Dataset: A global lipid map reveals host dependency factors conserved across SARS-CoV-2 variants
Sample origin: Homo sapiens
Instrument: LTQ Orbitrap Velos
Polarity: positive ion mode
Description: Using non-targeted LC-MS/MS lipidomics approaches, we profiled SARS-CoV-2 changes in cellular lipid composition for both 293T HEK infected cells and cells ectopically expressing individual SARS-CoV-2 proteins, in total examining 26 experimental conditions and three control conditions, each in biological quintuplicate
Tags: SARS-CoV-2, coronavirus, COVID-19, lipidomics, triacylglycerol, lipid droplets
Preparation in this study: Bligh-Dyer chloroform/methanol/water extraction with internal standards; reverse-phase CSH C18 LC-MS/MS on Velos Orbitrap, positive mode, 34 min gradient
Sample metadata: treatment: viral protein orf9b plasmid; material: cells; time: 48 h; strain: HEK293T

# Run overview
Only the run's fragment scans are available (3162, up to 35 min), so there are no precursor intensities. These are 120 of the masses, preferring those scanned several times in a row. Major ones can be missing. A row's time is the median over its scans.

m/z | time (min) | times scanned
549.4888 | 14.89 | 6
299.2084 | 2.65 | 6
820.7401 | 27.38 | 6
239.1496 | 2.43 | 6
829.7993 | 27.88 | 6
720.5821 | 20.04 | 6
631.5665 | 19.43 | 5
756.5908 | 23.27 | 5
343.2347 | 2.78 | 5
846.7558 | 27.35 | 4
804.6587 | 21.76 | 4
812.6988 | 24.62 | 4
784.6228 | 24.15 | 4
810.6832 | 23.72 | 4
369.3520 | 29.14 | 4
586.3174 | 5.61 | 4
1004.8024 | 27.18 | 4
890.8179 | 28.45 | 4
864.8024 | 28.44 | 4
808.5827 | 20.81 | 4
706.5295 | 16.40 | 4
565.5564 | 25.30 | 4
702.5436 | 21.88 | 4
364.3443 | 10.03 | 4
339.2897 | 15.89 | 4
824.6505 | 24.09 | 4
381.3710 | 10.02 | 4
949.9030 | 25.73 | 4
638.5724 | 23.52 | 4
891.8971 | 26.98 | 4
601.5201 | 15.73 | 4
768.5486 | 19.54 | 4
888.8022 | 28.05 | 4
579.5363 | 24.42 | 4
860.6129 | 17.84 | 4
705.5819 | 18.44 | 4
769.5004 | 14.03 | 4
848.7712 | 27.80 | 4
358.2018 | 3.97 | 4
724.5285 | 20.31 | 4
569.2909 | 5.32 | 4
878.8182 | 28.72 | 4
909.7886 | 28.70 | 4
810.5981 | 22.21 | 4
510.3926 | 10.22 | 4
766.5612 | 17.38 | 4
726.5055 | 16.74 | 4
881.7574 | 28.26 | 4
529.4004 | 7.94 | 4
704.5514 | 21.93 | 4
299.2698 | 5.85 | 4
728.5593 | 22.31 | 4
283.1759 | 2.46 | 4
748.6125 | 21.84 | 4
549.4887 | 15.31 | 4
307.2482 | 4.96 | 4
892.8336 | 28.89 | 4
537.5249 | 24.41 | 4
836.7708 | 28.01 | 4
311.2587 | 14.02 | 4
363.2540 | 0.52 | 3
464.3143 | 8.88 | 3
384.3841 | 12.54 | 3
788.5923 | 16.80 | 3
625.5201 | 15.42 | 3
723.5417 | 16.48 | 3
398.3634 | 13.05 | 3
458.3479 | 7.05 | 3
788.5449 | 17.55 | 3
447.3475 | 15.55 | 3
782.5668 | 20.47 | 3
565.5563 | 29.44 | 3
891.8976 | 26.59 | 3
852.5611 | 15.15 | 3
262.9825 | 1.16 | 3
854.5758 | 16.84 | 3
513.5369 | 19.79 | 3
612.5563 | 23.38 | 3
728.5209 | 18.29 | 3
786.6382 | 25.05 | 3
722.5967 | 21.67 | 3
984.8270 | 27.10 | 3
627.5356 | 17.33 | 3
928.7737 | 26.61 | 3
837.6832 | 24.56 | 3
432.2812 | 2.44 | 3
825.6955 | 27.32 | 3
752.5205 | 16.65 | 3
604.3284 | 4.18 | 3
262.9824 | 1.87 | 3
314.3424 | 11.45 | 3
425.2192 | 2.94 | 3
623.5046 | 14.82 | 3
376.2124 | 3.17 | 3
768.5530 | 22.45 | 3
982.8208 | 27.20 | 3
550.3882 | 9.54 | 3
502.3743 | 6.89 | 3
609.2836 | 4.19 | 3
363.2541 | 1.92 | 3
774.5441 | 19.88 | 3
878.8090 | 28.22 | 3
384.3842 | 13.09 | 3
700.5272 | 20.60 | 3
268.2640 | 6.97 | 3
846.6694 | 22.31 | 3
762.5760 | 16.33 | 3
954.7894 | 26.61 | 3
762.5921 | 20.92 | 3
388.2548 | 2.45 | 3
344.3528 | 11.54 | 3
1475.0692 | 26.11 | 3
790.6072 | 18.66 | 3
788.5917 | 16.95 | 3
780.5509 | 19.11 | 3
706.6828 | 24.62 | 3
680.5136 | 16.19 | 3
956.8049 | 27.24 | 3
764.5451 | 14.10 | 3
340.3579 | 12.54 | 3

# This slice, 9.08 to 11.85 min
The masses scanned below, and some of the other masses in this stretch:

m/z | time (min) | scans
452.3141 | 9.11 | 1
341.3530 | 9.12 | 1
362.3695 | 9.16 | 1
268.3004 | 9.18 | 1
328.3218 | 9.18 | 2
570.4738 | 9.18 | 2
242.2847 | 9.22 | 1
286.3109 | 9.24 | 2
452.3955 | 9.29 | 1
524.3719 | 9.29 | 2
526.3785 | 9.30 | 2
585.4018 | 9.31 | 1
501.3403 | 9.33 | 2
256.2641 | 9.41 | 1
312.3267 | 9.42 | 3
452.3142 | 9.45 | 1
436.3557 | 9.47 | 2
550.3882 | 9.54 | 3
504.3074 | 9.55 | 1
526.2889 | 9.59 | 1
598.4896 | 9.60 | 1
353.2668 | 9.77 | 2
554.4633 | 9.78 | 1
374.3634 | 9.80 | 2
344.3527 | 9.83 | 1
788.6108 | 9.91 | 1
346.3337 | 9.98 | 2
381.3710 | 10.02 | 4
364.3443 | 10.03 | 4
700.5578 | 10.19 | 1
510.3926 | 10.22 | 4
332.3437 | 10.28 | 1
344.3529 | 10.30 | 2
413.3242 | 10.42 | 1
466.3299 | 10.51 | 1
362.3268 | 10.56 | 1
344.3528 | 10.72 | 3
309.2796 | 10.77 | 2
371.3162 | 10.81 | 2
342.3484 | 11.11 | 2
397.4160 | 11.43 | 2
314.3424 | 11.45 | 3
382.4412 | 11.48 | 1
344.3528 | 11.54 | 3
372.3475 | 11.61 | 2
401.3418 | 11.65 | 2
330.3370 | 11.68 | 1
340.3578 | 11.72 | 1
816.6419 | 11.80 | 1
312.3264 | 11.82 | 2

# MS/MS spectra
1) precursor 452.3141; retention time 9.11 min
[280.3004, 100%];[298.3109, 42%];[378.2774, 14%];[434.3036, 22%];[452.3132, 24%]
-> A weak lead: LPE O-17:1, C22H46NO6P, [M+H]+. (p = 0.64).
Annotated peaks: 280.3004 = C19H38N+ | 298.3109 = C19H40NO+ | 378.2774 = C19H41NO4P+ | 434.3036 = C22H45NO5P+ | 452.3132 = C22H47NO6P+ precursor

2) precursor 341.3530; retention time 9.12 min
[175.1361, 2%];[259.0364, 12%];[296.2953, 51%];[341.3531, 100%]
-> Tentatively N-[3-(dimethylamino)propyl]hexadecanamide, CCCCCCCCCCCCCCCC(=O)NCCCN(C)C or a related isomer (C21H44N2O, [M+H]+). (p = 0.52). Class: Fatty Acyls.
Annotated peaks: 296.2953 = C19H38NO+ | 341.3531 = C21H45N2O+ precursor

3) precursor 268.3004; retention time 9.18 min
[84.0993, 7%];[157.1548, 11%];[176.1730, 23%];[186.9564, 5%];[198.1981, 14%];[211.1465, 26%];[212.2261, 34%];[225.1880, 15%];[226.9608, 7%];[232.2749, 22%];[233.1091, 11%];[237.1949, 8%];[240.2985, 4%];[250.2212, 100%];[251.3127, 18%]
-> Ion formula probably C18H38N+. Another ion of the same compound would help confirm this. Much of the strong signal is not assigned to this ion.

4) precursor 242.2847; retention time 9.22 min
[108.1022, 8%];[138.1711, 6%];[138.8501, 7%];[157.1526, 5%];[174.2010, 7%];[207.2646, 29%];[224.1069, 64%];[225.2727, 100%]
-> Ion formula probably C16H36N+. Much of the strong signal is not assigned to this ion.

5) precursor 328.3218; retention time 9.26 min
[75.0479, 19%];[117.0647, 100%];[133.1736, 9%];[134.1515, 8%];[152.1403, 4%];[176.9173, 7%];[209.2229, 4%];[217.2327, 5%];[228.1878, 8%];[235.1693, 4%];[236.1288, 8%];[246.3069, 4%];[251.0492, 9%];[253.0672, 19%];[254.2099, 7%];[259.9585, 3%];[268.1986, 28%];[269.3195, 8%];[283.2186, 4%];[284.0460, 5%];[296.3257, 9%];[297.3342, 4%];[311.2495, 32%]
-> Ion formula probably C20H42NO2+. Much of the strong signal is not assigned to this ion.

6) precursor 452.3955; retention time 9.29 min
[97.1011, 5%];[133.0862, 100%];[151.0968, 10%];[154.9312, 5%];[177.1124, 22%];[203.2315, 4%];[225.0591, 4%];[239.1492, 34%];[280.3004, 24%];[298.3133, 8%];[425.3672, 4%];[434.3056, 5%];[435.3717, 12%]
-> [M+NH4]+ of C24H50O6; probably CCCCCCCCCCCCCCOCCOCCOCCOCCOCCO or a near isomer. (p = 0.70).
Annotated peaks: 97.1011 = C7H13+ | 151.0968 = C6H15O4+ | 239.1492 = C10H23O6+

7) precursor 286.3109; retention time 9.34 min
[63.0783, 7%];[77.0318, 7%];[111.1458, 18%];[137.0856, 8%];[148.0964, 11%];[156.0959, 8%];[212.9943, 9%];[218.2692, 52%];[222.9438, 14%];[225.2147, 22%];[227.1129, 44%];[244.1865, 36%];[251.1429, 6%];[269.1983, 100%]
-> Ion formula probably C18H40NO+. This scan alone may not settle the call. Much of the strong signal is not assigned to this ion.

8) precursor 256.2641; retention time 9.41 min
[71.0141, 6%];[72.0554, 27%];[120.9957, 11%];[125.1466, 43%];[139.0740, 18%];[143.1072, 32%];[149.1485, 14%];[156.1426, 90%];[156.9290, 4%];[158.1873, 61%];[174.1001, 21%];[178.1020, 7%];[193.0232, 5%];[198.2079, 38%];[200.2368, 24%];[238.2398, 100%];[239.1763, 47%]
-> Ion formula probably C16H34NO+. This scan alone may not settle the call. Much of the strong signal is not assigned to this ion.

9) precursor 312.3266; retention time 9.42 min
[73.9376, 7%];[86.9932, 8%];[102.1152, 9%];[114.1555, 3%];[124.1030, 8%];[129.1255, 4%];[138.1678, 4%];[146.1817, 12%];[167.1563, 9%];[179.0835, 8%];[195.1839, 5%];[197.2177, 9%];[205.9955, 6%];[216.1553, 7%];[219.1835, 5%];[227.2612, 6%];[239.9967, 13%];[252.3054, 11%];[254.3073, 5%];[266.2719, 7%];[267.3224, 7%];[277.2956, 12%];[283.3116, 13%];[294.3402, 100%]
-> Ion formula probably C20H42NO+. This scan alone may not settle the call. Much of the strong signal is not assigned to this ion.

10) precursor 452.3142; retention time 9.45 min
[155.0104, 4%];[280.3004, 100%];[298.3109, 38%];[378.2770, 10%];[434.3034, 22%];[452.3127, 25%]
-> A weak lead: LPE O-17:1, C22H46NO6P, [M+H]+. (p = 0.64).
Annotated peaks: 280.3004 = C19H38N+ | 298.3109 = C19H40NO+ | 378.2770 = C19H41NO4P+ | 434.3034 = C22H45NO5P+ | 452.3127 = C22H47NO6P+ precursor

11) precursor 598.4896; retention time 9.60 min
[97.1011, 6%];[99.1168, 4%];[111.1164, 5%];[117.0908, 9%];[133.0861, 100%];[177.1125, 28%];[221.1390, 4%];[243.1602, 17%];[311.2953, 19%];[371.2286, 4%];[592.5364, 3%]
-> Likely formula C31H64O9 ([M+NH4]+, ion C31H68NO9+). (p = 0.93).
Annotated peaks: 97.1011 = C7H13+ | 111.1164 = C8H15+ | 117.0908 = C6H13O2+ | 243.1602 = C13H23O4+ | 311.2953 = C20H39O2+
Ranked candidates for C31H64O9 [M+NH4]+: CCCCCCCCCCCCCCCOCCOCCOCCOCCOCCOCCOCCOCCO 48% | CC(C)CCCC(C)CCCC(C)CCOCCOCCOCCOCCOCCOCCOCCOCCO 7% | something else 45%

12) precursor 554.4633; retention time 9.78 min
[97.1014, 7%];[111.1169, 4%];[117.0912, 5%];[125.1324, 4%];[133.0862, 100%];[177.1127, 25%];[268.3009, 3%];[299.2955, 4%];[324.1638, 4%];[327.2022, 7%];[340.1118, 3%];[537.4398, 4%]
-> Likely formula C29H60O8 ([M+NH4]+, ion C29H64NO8+). (p = 0.92). Class: Organooxygen compounds.
Annotated peaks: 97.1014 = C7H13+ | 111.1169 = C8H15+ | 117.0912 = C6H13O2+ | 299.2955 = C19H39O2+ | 327.2022 = C14H31O8+
Ranked candidates for C29H60O8 [M+NH4]+: CCCCCCCCCCCCCCCOCCOCCOCCOCCOCCOCCOCCO 51% | something else 49%

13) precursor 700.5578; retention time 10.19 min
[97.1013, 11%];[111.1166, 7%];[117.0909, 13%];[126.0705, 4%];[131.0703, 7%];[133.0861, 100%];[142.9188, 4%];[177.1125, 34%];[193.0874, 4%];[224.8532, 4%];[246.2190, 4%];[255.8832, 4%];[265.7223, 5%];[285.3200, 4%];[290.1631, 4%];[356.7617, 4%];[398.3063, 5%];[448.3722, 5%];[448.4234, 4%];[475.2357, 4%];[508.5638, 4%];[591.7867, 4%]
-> Likely formula C36H74O11 ([M+NH4]+, ion C36H78NO11+). (p = 0.95). Class: Organooxygen compounds.
Annotated peaks: 97.1013 = C7H13+ | 111.1166 = C8H15+ | 117.0909 = C6H13O2+ | 131.0703 = C6H11O3+ | 133.0861 = C6H13O3+ | 177.1125 = C8H17O4+
Ranked candidates for C36H74O11 [M+NH4]+: CCCCCCCCCCCCCCCCOCCOCCOCCOCCOCCOCCOCCOCCOCCOCCO 50% | something else 50%

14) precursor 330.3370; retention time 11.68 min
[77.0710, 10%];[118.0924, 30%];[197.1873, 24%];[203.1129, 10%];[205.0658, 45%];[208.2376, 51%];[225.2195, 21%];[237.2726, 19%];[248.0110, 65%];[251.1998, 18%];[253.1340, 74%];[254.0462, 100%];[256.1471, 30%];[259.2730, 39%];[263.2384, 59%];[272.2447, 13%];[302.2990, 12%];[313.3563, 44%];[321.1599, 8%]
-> Ion formula probably C20H44NO2+. Much of the strong signal is not assigned to this ion.

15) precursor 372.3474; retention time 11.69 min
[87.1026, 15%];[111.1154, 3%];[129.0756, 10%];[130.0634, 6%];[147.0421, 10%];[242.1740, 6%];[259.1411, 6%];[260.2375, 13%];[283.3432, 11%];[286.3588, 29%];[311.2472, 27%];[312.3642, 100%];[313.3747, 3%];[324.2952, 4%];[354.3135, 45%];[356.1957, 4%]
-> Ion formula probably C22H46NO3+.

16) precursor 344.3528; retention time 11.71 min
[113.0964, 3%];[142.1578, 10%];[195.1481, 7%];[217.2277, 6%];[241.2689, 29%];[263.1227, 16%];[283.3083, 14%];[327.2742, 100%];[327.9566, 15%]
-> Ion formula probably C21H46NO2+. Much of the strong signal is not assigned to this ion.

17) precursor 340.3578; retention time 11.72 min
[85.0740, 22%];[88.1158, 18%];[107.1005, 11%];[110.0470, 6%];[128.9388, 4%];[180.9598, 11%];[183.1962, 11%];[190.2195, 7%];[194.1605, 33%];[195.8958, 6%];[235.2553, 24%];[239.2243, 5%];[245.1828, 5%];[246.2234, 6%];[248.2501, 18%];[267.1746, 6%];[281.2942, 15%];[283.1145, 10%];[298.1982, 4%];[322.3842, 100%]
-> Ion formula probably C22H46NO+. This scan alone may not settle the call. Much of the strong signal is not assigned to this ion.

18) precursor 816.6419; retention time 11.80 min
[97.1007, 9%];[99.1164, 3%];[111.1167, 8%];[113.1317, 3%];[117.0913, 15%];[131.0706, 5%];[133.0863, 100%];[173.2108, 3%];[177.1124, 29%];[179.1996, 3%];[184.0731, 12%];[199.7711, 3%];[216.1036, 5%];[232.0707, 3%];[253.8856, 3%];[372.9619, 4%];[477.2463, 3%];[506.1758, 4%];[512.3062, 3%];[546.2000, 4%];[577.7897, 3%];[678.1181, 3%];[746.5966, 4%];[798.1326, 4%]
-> Likely formula C42H86O13 ([M+NH4]+, ion C42H90NO13+). (p = 0.89). Class: Organooxygen compounds.
Annotated peaks: 97.1007 = C7H13+ | 111.1167 = C8H15+ | 117.0913 = C6H13O2+ | 131.0706 = C6H11O3+ | 133.0863 = C6H13O3+ | 177.1124 = C8H17O4+
Ranked candidates for C42H86O13 [M+NH4]+: CCCCCCCCCCCCCCCCCCOCCOCCOCCOCCOCCOCCOCCOCCOCCOCCOCCOCCO 49% | something else 51%

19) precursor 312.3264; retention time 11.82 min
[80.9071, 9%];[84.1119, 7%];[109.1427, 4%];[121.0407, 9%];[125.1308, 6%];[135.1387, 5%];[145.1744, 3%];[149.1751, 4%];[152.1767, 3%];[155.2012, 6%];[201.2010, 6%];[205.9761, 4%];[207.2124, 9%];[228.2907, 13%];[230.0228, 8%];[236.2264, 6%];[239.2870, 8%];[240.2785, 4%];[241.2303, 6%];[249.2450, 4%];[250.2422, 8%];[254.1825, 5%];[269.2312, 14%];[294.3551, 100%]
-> Ion formula probably C20H42NO+. This scan alone may not settle the call. Much of the strong signal is not assigned to this ion.

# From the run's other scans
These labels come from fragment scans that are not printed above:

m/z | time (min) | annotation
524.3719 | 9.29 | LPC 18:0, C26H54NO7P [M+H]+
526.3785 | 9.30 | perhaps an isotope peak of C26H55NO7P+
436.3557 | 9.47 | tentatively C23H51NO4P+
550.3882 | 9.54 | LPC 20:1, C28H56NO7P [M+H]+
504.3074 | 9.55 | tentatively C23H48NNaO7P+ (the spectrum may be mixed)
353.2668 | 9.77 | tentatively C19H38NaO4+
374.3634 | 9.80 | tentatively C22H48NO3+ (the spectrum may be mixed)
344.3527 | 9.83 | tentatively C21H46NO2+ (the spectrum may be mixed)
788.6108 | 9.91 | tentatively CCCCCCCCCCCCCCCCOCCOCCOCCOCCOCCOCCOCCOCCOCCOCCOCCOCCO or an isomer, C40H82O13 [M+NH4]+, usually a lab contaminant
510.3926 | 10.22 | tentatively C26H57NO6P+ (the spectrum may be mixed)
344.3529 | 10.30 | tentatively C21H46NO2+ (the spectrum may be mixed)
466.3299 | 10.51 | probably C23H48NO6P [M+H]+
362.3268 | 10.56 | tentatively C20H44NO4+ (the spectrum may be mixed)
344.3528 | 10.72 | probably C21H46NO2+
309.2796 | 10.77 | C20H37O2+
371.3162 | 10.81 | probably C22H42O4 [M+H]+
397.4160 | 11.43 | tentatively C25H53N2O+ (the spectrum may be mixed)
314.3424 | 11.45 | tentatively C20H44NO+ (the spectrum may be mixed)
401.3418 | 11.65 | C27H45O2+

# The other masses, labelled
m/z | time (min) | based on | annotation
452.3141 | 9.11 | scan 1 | tentatively LPE O-17:1, C22H46NO6P [M+H]+
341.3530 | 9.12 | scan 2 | tentatively N-[3-(dimethylamino)propyl]hexadecanamide or an isomer, C21H44N2O [M+H]+, usually a lab contaminant
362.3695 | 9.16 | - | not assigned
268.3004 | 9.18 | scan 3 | tentatively C18H38N+ (the spectrum may be mixed)
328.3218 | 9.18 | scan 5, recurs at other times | tentatively C20H42NO2+ (the spectrum may be mixed) (perhaps background, or a peak's tail)
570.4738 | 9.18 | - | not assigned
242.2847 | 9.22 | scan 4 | tentatively C16H36N+ (the spectrum may be mixed)
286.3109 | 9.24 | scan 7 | tentatively C18H40NO+ (the spectrum may be mixed)
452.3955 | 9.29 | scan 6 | likely CCCCCCCCCCCCCCOCCOCCOCCOCCOCCO or an isomer, C24H50O6 [M+NH4]+, usually a lab contaminant
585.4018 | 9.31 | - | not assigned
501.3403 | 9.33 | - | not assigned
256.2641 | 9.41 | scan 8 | tentatively C16H34NO+ (the spectrum may be mixed)
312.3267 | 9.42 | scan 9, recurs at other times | tentatively C20H42NO+ (the spectrum may be mixed) (perhaps background, or a peak's tail)
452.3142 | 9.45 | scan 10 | tentatively LPE O-17:1, C22H46NO6P [M+H]+
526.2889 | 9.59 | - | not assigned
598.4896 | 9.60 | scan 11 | probably C31H64O9 [M+NH4]+
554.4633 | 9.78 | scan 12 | probably C29H60O8 [M+NH4]+
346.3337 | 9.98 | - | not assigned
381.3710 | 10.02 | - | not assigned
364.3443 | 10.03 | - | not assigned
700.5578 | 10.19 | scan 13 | probably C36H74O11 [M+NH4]+
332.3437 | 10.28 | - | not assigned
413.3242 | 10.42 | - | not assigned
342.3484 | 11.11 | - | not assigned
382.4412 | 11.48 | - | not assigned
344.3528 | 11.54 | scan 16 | tentatively C21H46NO2+ (the spectrum may be mixed)
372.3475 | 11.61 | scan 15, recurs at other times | tentatively C22H46NO3+ (perhaps background, or a peak's tail)
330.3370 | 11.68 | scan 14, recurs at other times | tentatively C20H44NO2+ (the spectrum may be mixed) (perhaps background, or a peak's tail)
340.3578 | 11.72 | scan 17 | tentatively C22H46NO+ (the spectrum may be mixed)
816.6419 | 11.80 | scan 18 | probably C42H86O13 [M+NH4]+
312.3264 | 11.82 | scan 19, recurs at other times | tentatively C20H42NO+ (the spectrum may be mixed) (perhaps background, or a peak's tail)